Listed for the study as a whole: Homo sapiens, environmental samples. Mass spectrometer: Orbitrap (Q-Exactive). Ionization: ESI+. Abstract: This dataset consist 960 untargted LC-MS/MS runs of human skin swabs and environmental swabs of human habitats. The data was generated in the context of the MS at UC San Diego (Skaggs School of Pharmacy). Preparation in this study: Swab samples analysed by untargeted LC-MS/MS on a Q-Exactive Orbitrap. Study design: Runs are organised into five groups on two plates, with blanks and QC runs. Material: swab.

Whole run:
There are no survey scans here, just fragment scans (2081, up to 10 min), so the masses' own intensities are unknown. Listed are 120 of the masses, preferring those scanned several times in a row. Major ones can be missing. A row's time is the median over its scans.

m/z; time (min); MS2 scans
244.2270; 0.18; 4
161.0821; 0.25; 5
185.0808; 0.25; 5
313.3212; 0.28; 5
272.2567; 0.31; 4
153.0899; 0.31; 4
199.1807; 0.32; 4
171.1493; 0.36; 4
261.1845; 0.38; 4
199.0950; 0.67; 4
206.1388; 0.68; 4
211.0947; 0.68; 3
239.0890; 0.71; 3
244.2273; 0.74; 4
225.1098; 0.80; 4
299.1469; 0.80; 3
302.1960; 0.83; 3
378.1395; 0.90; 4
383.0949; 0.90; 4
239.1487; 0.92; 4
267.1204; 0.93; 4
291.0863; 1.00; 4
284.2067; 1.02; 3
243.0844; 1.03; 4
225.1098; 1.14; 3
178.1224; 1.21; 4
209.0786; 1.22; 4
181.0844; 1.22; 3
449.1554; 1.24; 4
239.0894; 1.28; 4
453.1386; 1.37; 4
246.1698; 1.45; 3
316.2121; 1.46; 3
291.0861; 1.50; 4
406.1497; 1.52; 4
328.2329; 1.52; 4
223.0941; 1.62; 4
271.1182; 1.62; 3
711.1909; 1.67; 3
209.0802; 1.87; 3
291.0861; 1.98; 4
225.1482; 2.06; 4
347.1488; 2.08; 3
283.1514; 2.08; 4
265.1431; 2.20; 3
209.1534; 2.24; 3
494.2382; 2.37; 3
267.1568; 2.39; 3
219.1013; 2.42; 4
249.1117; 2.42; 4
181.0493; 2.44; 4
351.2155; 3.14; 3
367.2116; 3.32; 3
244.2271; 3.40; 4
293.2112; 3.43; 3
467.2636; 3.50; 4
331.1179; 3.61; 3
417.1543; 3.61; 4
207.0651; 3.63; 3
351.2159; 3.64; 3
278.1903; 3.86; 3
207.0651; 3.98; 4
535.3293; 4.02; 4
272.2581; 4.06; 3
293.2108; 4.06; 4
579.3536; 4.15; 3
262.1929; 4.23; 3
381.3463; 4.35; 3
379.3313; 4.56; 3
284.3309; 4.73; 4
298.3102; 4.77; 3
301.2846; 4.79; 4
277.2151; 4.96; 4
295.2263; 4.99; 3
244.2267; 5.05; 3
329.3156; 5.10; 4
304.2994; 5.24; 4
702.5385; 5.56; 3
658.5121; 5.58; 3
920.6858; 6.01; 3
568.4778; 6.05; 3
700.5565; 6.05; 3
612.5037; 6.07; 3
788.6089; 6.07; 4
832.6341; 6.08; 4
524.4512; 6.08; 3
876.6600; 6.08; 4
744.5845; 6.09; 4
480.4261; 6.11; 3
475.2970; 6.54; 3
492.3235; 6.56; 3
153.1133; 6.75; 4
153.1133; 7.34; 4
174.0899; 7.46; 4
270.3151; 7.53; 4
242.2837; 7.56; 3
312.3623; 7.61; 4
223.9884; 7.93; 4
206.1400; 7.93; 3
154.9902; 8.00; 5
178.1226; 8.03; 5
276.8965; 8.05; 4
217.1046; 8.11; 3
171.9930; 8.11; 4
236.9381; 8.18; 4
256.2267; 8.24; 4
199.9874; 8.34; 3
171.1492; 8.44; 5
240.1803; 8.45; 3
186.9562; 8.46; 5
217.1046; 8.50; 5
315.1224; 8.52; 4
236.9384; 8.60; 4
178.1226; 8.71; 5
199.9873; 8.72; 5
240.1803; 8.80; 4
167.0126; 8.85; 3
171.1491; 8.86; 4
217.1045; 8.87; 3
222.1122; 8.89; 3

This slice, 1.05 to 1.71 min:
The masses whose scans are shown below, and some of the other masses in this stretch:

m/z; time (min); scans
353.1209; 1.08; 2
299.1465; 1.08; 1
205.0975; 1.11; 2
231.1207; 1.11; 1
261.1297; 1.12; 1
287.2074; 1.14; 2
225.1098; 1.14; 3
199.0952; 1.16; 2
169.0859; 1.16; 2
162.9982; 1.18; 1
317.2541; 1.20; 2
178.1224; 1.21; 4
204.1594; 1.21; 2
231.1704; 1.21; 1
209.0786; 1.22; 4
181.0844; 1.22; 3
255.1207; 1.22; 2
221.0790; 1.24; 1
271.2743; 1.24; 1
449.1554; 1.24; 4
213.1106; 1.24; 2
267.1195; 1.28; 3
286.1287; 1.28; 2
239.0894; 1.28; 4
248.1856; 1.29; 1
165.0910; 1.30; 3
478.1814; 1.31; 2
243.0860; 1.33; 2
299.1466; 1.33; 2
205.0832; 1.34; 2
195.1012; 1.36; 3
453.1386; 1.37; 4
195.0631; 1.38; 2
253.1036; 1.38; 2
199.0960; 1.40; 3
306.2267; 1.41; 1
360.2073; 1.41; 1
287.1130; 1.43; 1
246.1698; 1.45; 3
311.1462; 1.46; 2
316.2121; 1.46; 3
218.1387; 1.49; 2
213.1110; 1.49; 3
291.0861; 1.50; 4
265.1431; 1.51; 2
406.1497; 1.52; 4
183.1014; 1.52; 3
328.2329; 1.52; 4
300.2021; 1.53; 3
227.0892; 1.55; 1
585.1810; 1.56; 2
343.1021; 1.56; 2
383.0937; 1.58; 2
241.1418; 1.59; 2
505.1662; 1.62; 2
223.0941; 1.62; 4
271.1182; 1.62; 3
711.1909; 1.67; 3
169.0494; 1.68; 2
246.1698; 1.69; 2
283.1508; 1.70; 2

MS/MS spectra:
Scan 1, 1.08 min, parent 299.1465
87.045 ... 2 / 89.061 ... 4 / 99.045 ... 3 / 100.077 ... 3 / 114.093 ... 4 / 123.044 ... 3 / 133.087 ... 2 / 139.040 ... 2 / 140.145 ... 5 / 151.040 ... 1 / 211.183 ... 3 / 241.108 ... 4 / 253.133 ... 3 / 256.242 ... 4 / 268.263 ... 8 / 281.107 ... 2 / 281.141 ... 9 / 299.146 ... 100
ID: No confident match or formula.

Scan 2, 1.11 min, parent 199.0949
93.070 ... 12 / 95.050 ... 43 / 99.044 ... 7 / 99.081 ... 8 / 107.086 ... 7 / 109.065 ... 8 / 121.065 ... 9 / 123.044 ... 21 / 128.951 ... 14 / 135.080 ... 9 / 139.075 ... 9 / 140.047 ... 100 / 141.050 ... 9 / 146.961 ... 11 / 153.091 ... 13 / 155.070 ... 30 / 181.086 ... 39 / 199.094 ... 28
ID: Mass differences fit H2O to 181.086, CH2O2 to 153.091. Fragments with one fitting formula: 155.070 C8H11O3+, 135.080 C9H11O+, 123.044 C7H7O2+, 121.065 C8H9O+, 109.065 C7H9O+, 107.086 C8H11+, 99.081 C6H11O+, 99.044 C5H7O2+, 95.050 C6H7O+, 93.070 C7H9+.

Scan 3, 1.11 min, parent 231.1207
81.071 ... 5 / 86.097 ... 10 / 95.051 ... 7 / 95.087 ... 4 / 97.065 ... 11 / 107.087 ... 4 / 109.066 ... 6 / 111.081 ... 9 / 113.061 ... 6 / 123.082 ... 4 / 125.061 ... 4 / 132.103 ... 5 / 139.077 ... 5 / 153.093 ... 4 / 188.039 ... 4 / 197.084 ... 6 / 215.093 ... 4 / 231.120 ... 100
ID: Fragments with one fitting formula: 86.097 C5H12N+. Often a marker: 86.097 (leucine or isoleucine immonium); isomers are possible.

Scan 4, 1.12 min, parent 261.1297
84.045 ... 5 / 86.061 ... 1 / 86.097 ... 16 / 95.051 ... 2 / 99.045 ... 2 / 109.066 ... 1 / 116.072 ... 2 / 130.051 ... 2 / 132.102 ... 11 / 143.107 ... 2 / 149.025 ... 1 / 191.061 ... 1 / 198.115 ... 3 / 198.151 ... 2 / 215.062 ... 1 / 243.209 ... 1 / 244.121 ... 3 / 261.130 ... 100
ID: Unassigned.

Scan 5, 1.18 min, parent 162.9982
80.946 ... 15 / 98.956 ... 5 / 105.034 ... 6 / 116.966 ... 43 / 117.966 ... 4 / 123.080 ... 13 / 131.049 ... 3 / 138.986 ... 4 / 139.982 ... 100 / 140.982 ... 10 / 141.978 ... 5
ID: Likely inorganic or metal-containing ion.

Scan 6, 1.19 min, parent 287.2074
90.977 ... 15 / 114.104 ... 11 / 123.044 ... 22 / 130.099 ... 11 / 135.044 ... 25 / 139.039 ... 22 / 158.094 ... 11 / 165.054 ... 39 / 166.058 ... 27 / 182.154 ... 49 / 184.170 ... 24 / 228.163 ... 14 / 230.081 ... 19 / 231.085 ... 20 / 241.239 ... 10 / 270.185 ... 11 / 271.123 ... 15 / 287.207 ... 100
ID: Unknown.

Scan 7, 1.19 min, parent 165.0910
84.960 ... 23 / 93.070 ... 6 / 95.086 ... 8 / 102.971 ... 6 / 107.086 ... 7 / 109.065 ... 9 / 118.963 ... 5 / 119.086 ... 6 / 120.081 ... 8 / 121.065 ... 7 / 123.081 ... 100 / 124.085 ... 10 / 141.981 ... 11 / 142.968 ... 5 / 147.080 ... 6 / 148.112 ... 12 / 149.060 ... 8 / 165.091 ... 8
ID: Likely formula C10H12O2 ([M+H]+, ion C10H13O2+).
Assigned peaks:
  165.091 = C10H13O2+ precursor
  149.060 = C9H9O2+ loss of CH4
  147.080 = C10H11O+ loss of H2O
  123.081 = C8H11O+ loss of C2H2O
  121.065 = C8H9O+ loss of C2H4O
  119.086 = C9H11+ loss of CH2O2
  109.065 = C7H9O+ loss of C3H4O
  107.086 = C8H11+ loss of C2H2O2
  95.086 = C7H11+ loss of C3H2O2
  93.070 = C7H9+ loss of C3H4O2

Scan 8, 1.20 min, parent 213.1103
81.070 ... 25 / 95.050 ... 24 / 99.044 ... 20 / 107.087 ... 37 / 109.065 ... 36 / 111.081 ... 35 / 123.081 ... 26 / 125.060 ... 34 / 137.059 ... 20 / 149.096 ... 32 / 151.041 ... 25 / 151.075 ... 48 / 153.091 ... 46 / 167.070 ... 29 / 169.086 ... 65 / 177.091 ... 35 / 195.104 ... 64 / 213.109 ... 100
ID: Tentative composition C9H18NaO4+. The call may need more than this one scan.

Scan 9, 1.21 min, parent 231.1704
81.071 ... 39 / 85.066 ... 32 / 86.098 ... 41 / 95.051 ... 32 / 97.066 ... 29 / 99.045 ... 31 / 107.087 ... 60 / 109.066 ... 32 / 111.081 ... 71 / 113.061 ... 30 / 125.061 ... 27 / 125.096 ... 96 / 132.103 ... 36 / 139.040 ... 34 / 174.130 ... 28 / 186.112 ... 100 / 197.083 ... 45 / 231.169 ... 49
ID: The ion is C11H23N2O3+. A better scan would help confirm this.

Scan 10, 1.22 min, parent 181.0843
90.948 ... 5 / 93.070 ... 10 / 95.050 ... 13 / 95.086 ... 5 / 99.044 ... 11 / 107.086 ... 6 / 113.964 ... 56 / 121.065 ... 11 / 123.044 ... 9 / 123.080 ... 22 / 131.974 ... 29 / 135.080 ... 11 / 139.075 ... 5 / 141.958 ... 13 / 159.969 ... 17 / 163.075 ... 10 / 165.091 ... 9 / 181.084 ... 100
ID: Mass differences fit H2O to 163.075. Fragments with one fitting formula: 135.080 C9H11O+, 123.080 C8H11O+, 123.044 C7H7O2+, 121.065 C8H9O+, 107.086 C8H11+, 99.044 C5H7O2+, 95.086 C7H11+.

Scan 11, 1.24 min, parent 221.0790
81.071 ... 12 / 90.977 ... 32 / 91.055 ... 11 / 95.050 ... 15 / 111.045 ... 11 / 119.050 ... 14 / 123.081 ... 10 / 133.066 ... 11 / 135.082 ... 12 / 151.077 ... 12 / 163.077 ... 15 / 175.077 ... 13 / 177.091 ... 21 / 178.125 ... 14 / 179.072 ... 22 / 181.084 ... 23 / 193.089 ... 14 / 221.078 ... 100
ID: Tentative composition C10H14NaO4+. This ion alone may not settle the call.

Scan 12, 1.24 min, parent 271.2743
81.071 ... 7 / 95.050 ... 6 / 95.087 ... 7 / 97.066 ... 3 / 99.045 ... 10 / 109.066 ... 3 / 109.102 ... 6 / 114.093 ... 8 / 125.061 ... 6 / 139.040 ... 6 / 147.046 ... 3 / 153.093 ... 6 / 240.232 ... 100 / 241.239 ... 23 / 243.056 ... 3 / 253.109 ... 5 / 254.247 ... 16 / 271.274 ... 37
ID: Likely formula C16H34N2O ([M+H]+, ion C16H35N2O+).
Assigned peaks:
  271.274 = C16H35N2O+ precursor
  254.247 = C16H32NO+ loss of NH3
  240.232 = C15H30NO+ loss of CH5N

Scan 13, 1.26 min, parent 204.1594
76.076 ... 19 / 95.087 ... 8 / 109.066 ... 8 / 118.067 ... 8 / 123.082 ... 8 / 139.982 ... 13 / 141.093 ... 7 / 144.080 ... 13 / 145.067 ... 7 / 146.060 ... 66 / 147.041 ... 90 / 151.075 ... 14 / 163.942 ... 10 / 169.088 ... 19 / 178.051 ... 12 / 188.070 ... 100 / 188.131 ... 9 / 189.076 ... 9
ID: Tentative composition C10H22NO3+. A better scan would help confirm this. Some main peaks are unassigned, so the spectrum may be mixed.

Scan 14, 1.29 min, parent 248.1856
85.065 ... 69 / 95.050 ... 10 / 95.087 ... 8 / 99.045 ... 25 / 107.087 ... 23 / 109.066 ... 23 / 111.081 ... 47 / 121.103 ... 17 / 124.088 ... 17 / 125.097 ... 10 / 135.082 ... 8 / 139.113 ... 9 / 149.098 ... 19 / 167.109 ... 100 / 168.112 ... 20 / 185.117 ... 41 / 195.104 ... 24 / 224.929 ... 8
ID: Tentative composition C12H26NO4+. A better scan would help confirm this.

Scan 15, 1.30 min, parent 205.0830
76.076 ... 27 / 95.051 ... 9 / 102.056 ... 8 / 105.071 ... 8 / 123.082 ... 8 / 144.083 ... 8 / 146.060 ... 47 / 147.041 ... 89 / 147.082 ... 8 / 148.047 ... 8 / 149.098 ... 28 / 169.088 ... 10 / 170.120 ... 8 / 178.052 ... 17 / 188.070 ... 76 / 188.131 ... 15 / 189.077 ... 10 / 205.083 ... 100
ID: Tentative composition C10H14NaO3+. Some main peaks are unassigned, so the spectrum may be mixed.

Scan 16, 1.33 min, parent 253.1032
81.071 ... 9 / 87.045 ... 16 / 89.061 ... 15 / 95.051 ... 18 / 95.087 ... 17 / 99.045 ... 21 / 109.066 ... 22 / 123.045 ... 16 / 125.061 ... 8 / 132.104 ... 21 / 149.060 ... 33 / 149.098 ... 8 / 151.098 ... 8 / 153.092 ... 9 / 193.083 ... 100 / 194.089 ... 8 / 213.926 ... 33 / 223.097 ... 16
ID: Mass differences fit C2H4O2 to 193.083. Fragments with one fitting formula: 151.098 C7H11N4+.

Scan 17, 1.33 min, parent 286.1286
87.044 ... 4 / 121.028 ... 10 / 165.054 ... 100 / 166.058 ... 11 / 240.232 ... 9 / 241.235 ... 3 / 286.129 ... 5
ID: Ranked ion formulas (unconfirmed): C13H20NO6+, score 0.56. Under C13H20NO6+: assigned product ions: 165.054 C9H9O3+, 121.028 C7H5O2+.

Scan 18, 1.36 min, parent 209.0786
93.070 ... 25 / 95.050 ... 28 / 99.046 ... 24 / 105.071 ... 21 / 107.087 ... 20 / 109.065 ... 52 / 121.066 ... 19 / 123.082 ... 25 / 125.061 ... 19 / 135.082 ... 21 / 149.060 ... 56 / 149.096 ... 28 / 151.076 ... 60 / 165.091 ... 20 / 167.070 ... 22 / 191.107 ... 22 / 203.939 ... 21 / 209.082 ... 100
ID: Fragments with one fitting formula: 109.065 C7H9O+, 95.050 C6H7O+, 93.070 C7H9+.

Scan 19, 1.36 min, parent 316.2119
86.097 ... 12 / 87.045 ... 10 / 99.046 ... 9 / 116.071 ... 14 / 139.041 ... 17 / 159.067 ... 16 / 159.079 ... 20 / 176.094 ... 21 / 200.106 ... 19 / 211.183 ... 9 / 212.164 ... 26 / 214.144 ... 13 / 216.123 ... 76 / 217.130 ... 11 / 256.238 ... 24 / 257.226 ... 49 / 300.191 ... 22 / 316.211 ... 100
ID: Likely formula C16H29NO5 ([M+H]+, ion C16H30NO5+).

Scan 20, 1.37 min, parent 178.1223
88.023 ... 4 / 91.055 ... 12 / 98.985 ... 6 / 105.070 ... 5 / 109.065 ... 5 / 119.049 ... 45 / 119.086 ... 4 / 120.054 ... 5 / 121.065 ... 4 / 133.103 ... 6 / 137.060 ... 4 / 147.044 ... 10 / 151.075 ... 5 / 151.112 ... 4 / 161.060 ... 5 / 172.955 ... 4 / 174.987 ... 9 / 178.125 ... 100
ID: Mass differences fit C3H9N to 119.049. Fragments with one fitting formula: 151.112 C10H15O+, 121.065 C8H9O+, 119.086 C9H11+, 109.065 C7H9O+, 105.070 C8H9+, 91.055 C7H7+. Often a marker: 91.055 (benzyl or tropylium); isomers are possible. Ranked ion formulas (unconfirmed): C11H16NO+, score 0.38.

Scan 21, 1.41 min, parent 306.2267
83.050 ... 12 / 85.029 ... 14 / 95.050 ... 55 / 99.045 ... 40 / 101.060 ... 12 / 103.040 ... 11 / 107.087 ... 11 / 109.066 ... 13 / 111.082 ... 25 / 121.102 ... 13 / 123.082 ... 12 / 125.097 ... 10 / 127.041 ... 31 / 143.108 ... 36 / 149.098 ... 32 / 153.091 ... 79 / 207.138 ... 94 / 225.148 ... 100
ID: Tentative composition C15H32NO5+. The call may need more than this one scan.
Assigned peaks:
  225.148 = C13H21O3+
  207.138 = C13H19O2+
  153.091 = C9H13O2+
  121.102 = C9H13+
  107.087 = C8H11+
  103.040 = C4H7O3+
  101.060 = C5H9O2+
  95.050 = C6H7O+
  85.029 = C4H5O2+

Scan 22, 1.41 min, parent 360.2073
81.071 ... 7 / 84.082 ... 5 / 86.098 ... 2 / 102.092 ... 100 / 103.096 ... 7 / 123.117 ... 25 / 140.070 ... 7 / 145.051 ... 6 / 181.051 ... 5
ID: Fragments with one fitting formula: 145.051 C7H5N4+, 123.117 C9H15+, 102.092 C5H12NO+.

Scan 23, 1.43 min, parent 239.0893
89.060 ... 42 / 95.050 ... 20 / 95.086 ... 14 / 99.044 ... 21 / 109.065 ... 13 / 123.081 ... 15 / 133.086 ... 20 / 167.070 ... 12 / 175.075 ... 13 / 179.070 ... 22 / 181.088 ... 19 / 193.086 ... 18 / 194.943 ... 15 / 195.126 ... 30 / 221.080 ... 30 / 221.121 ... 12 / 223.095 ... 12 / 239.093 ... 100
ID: Fragments with one fitting formula: 133.086 C6H13O3+, 123.081 C8H11O+, 109.065 C7H9O+, 99.044 C5H7O2+, 95.086 C7H11+, 95.050 C6H7O+, 89.060 C4H9O2+. Often a marker: 133.086 (polyethylene glycol unit), 89.060 (polyethylene glycol unit); isomers are possible.

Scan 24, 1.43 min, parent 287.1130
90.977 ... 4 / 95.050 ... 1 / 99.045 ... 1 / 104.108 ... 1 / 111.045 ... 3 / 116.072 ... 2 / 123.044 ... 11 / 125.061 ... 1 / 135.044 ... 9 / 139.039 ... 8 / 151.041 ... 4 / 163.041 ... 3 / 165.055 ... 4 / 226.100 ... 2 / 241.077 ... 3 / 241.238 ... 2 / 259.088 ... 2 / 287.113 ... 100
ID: Mass differences fit C6H10O5 to 125.061. Fragments with one fitting formula: 139.039 C7H7O3+, 123.044 C7H7O2+.

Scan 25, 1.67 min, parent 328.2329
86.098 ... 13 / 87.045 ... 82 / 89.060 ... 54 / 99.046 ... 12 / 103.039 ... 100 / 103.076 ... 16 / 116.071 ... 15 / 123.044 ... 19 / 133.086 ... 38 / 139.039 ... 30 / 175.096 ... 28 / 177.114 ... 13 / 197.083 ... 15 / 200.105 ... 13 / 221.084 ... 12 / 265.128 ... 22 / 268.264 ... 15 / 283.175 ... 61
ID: Likely formula C14H30O7 ([M+NH4]+, ion C14H34NO7+). Class: Organooxygen compounds. A better scan would help confirm this.
Ranked candidates for C14H30O7 [M+NH4]+:
  0.25 CCOCCOCCOCCOCCOCCOCCO
  0.75 something else
Assigned peaks:
  283.175 = C12H27O7+ loss of C2H7N
  177.114 = C11H15NO+•
  175.096 = C8H15O4+
  139.039 = C7H7O3+
  133.086 = C6H13O3+
  123.044 = C7H7O2+
  103.076 = C5H11O2+
  103.039 = C4H7O3+
  89.060 = C4H9O2+
  87.045 = C4H7O2+

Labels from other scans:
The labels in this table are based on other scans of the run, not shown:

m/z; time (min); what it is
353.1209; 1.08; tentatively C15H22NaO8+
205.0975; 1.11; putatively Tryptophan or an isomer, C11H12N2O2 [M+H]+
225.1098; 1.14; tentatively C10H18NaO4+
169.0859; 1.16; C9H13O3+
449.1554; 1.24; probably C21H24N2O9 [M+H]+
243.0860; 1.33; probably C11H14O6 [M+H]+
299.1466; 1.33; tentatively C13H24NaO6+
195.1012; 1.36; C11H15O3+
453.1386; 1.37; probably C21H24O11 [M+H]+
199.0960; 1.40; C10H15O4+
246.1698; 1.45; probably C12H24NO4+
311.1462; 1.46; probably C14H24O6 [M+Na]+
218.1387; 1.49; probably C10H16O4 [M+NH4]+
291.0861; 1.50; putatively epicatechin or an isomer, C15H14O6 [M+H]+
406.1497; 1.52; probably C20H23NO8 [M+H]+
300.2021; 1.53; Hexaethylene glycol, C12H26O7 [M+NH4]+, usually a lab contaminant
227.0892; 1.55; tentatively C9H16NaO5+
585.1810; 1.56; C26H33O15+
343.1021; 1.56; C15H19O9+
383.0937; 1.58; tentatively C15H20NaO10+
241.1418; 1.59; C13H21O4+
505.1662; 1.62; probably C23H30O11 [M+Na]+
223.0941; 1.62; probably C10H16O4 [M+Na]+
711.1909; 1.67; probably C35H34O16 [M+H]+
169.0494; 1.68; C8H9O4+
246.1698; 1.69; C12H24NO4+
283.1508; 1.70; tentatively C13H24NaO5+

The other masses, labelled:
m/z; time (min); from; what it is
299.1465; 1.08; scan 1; unknown
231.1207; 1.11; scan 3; unknown
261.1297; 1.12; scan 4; unknown
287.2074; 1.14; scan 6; unknown
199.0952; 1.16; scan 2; unknown
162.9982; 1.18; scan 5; probably an inorganic or metal-containing ion
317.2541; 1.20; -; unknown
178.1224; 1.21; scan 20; unknown
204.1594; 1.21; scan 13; tentatively C10H22NO3+ (the spectrum may be mixed)
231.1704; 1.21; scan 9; probably C11H23N2O3+
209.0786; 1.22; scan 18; unknown
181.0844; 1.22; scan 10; unknown
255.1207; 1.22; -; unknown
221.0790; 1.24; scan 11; tentatively C10H14NaO4+
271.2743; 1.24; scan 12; probably C16H34N2O [M+H]+
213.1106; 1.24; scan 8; tentatively C9H18NaO4+
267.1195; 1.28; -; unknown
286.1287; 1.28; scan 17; unknown
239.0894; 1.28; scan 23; unknown
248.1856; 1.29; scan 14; tentatively C12H26NO4+
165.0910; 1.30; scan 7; probably C10H12O2 [M+H]+
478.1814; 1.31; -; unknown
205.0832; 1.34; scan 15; tentatively C10H14NaO3+ (the spectrum may be mixed)
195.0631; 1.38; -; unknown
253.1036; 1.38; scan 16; unknown
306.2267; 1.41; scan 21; tentatively C15H32NO5+
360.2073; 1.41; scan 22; unknown
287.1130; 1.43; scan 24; unknown
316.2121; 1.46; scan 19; probably C16H29NO5 [M+H]+
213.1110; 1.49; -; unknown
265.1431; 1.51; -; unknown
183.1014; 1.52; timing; probably [M+H-H2O]+ of the molecule that gives 218.1387 (C10H16O4)
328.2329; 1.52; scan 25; probably C14H30O7 [M+NH4]+
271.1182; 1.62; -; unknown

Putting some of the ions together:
- At 1.49 min, 2 masses probably come from one molecule, C10H16O4: 218.1387 [M+NH4]+ and 183.1014 [M+H-H2O]+.